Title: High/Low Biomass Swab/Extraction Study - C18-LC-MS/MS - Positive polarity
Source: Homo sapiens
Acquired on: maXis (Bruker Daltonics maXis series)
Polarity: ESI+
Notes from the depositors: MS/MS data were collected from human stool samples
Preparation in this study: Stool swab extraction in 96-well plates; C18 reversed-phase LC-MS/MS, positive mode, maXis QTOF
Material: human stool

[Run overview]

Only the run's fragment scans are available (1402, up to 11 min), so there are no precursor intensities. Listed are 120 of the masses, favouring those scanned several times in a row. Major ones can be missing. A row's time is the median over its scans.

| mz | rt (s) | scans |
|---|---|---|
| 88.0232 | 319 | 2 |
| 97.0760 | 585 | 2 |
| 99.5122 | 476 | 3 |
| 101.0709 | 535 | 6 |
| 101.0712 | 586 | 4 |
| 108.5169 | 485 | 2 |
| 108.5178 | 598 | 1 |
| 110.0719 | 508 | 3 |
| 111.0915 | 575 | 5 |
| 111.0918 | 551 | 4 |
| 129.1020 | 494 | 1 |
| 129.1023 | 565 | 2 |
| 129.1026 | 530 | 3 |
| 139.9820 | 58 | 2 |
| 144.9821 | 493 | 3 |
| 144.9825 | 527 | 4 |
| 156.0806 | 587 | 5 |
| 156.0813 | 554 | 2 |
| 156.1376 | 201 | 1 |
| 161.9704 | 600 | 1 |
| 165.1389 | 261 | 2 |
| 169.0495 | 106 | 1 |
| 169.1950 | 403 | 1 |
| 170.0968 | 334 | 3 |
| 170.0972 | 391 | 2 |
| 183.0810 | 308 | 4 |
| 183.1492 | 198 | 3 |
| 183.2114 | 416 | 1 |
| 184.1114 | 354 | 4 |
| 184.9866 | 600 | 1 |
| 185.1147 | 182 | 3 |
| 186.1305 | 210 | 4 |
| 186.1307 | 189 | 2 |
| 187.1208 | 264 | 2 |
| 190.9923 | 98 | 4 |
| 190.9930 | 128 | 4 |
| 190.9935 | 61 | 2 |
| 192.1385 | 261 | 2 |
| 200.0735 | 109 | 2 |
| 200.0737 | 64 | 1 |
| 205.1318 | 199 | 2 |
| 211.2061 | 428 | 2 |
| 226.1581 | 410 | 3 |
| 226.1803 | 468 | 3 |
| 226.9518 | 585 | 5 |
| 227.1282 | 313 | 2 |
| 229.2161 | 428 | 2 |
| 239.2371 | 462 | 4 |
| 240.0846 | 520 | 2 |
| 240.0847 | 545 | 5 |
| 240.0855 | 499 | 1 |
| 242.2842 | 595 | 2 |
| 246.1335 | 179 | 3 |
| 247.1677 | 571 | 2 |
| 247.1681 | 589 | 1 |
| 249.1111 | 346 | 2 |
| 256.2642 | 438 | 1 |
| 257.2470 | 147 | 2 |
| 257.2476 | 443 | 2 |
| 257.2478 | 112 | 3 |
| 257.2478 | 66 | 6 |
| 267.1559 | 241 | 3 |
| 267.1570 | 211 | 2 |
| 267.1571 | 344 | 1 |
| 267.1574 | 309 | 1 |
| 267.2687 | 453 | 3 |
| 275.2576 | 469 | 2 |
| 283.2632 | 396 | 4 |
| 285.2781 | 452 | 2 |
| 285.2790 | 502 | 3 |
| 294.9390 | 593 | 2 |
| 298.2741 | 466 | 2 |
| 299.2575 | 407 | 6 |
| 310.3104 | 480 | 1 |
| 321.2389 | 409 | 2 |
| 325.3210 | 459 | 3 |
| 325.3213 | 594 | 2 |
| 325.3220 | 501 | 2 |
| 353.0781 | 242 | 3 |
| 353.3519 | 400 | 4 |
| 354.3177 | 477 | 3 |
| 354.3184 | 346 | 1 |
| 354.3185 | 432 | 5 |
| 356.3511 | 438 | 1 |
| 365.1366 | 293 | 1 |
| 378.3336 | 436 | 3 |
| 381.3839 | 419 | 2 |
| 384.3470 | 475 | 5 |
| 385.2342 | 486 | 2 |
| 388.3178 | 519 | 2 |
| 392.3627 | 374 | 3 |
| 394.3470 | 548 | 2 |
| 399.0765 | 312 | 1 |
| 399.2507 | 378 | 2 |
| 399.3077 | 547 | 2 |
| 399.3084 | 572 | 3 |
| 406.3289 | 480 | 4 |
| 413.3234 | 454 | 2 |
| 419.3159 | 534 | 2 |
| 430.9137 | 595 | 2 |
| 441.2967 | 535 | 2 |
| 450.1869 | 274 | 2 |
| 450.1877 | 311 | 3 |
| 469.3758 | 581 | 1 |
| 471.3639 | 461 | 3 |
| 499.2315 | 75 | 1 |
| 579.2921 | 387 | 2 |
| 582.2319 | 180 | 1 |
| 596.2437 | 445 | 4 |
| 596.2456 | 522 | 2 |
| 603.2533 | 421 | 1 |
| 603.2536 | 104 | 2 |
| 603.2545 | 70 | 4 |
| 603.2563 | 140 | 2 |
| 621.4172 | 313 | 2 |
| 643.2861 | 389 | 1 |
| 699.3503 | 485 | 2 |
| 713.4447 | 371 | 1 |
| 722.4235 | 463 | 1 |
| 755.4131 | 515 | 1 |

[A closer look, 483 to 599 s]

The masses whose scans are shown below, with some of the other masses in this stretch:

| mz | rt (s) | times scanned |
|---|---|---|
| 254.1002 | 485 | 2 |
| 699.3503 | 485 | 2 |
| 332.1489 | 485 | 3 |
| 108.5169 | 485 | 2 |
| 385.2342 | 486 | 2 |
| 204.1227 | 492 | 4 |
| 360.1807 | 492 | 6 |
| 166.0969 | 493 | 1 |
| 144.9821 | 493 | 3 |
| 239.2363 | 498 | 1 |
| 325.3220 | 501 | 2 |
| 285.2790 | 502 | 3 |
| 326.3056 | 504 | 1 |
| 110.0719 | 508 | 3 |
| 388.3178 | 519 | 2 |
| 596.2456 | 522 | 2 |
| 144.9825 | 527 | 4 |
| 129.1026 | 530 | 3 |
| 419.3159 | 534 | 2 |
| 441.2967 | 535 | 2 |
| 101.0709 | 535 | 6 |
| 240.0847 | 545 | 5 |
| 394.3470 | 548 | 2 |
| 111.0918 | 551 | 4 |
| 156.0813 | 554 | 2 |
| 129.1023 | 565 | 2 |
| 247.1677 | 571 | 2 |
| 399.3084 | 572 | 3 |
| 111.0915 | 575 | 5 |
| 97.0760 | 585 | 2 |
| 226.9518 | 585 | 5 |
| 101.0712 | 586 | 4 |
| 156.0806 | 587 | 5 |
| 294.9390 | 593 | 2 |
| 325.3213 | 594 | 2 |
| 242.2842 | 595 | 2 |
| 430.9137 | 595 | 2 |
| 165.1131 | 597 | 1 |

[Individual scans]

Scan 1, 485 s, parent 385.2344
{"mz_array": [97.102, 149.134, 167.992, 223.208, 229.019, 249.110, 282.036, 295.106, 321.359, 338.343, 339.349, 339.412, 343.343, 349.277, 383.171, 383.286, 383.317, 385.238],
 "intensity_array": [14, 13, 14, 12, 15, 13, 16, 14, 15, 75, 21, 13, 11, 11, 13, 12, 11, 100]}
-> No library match. Formula: undetermined. Low-mass fragments fit 149.134 C11H17+, 97.102 C7H13+.

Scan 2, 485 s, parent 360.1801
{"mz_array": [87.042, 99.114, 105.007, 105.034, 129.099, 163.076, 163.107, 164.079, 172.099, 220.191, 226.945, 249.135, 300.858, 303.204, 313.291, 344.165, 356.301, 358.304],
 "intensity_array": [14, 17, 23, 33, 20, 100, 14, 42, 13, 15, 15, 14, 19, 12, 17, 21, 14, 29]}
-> Best ion formula, uncertain: C20H26NO5+.

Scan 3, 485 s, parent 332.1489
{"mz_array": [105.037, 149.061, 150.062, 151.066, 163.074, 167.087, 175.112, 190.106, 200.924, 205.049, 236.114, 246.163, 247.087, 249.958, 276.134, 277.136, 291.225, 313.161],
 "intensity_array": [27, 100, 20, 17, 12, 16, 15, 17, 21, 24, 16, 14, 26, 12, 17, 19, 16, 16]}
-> Best ion formula, uncertain: C18H22NO5+. This scan alone may not settle the call. Much of the strong signal is not assigned to this ion.

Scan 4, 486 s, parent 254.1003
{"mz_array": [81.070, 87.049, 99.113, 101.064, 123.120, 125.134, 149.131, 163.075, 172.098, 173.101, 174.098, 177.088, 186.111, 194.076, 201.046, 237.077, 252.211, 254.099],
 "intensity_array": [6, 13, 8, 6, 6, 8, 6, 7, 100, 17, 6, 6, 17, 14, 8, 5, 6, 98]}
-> Tentatively 2-[acetyl(2-acetyloxyethyl)amino]ethyl acetate, CC(=O)OCCN(CCOC(C)=O)C(C)=O (C10H17NO5, [M+Na]+). This scan alone may not settle the call.
Peak formulas, by exact mass:
254.099 precursor
177.088 C9H14NaO2+
172.098 C8H14NO3+
163.075 C10H11O2+
81.070 C6H9+
Possible structures for C10H17NO5 [M+Na]+ (probability):
0.51 2-[acetyl(2-acetyloxyethyl)amino]ethyl acetate, CC(=O)OCCN(CCOC(C)=O)C(C)=O
0.49 something else

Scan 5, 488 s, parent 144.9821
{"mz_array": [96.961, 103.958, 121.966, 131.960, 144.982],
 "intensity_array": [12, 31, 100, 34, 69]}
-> Probably not a sample metabolite as such: iron adduct ion, FeC3H7NO2+.

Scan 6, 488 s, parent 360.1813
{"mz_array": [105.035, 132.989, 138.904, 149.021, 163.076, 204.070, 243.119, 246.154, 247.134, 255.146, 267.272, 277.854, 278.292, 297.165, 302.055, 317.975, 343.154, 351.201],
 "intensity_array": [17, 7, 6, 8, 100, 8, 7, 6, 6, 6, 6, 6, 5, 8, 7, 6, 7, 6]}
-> Best ion formula, uncertain: C20H26NO5+.
Peak formulas, by exact mass:
343.154 C20H23O5+
247.134 C15H19O3+
243.119 C19H15+
163.076 C10H11O2+
105.035 C7H5O+

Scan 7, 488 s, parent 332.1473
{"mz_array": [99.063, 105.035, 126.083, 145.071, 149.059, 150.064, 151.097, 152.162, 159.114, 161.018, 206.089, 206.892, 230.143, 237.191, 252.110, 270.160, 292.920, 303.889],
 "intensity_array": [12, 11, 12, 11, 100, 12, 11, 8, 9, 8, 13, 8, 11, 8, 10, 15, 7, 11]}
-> Best ion formula, uncertain: C18H22NO5+. This scan alone may not settle the call.
Peak formulas, by exact mass:
151.097 C6H15O4+
149.059 C9H9O2+
105.035 C7H5O+

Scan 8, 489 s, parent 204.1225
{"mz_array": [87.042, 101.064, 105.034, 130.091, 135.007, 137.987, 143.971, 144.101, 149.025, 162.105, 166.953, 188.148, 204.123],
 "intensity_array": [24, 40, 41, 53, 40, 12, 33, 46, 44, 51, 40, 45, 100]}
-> Best ion formula, uncertain: C9H18NO4+. The call may need more than this one scan. Much of the strong signal is not assigned to this ion.

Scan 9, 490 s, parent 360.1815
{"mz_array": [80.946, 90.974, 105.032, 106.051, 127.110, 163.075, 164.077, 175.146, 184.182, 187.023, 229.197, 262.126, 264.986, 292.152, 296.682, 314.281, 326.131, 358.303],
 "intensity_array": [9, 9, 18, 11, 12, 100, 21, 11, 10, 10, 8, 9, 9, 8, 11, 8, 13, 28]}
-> Best ion formula, uncertain: C20H26NO5+.
Peak formulas, by exact mass:
292.152 C16H22NO4+
229.197 C17H25+
163.075 C10H11O2+
106.051 C3H8NO3+
105.032 C7H5O+
Possible structures for C20H22O5 [M+NH4]+ (probability):
0.21 Di(propylene glycol) dibenzoate, CC(COCC(C)OC(=O)c1ccccc1)OC(=O)c1ccccc1
0.79 something else

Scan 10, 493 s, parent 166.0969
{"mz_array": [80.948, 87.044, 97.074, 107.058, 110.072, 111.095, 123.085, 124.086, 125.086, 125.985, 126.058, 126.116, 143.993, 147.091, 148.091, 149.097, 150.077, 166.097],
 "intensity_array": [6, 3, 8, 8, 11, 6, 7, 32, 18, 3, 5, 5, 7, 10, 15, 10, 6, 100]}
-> Best ion formula, uncertain: C8H12N3O+. This scan alone may not settle the call.

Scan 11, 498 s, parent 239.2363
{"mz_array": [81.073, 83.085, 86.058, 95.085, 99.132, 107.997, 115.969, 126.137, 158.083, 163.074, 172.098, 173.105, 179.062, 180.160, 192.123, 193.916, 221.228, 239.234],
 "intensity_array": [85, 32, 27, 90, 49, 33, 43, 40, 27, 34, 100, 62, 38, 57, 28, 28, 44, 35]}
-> Best ion formula, uncertain: C16H31O+. This scan alone may not settle the call. Much of the strong signal is not assigned to this ion.

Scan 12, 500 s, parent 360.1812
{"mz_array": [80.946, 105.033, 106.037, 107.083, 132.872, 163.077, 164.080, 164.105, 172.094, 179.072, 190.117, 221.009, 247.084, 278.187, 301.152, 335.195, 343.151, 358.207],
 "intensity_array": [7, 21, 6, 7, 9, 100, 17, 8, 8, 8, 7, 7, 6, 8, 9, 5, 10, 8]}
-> Ion formula C20H26NO5+; adduct and structure open.
Peak formulas, by exact mass:
343.151 C20H23O5+
163.077 C10H11O2+
105.033 C7H5O+

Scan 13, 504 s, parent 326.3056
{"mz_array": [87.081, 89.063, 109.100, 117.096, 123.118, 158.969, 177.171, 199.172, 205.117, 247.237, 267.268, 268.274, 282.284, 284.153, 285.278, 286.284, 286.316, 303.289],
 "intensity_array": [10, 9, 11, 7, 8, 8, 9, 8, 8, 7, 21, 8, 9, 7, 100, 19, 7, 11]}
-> Ion formula C20H40NO2+; adduct and structure open.
Peak formulas, by exact mass:
285.278 C18H37O2+
267.268 C18H35O+
123.118 C9H15+
109.100 C8H13+
87.081 C5H11O+
Possible structures for C20H36O2 [M+NH4]+ (probability):
0.24 Sclareol, C=CC(C)(O)CCC1C(C)(O)CCC2C(C)(C)CCCC21C
0.76 something else

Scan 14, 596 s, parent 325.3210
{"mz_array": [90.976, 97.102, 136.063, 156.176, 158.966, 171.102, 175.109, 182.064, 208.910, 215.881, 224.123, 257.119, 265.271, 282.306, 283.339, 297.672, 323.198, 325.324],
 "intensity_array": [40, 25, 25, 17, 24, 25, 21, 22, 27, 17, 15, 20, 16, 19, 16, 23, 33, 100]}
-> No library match. Formula: undetermined. Low-mass fragments fit 156.176 C10H22N+, 97.102 C7H13+.

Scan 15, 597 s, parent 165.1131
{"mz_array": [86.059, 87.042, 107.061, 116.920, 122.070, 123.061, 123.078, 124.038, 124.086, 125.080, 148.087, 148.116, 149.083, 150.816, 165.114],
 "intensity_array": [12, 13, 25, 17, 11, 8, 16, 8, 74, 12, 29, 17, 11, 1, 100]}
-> Ion formula C8H13N4+; adduct and structure open.
Peak formulas, by exact mass:
165.114 precursor
149.083 C7H9N4+
148.087 C8H10N3+
124.086 C6H10N3+
122.070 C6H8N3+
107.061 C6H7N2+

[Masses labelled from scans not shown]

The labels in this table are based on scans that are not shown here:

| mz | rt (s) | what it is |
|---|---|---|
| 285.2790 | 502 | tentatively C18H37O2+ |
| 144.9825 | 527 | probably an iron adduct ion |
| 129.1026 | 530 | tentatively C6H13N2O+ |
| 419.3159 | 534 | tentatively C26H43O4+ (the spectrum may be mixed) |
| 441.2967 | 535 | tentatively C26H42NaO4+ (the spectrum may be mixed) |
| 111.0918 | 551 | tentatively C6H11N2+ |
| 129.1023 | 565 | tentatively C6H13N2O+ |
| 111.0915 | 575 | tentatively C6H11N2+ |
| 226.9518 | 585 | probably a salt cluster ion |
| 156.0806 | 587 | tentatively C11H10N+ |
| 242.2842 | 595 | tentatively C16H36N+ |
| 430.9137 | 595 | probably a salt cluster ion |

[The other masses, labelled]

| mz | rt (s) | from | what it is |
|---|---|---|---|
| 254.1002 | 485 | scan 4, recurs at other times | tentatively 2-[acetyl(2-acetyloxyethyl)amino]ethyl acetate, C10H17NO5 [M+Na]+, usually a lab contaminant (perhaps background, or a peak's tail) |
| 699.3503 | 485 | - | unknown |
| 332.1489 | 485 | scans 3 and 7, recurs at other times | tentatively C18H22NO5+ (the spectrum may be mixed) (perhaps background, or a peak's tail) |
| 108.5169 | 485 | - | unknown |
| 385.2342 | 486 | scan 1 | unknown |
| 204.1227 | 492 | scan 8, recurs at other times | tentatively C9H18NO4+ (the spectrum may be mixed) (perhaps background, or a peak's tail) |
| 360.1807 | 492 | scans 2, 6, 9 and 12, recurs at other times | tentatively C20H26NO5+ (perhaps background, or a peak's tail) |
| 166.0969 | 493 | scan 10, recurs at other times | tentatively C8H12N3O+ (perhaps background, or a peak's tail) |
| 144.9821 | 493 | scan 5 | probably an iron adduct ion |
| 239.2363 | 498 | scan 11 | tentatively C16H31O+ (the spectrum may be mixed) |
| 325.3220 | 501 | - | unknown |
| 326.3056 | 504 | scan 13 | C20H40NO2+ |
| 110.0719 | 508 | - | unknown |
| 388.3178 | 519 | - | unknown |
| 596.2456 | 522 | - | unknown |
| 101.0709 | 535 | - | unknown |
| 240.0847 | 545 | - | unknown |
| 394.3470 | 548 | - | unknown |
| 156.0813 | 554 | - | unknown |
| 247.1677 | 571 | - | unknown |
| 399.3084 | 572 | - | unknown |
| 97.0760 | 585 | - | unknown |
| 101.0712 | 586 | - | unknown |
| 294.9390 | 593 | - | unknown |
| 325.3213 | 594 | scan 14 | unknown |
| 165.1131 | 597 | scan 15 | C8H13N4+ |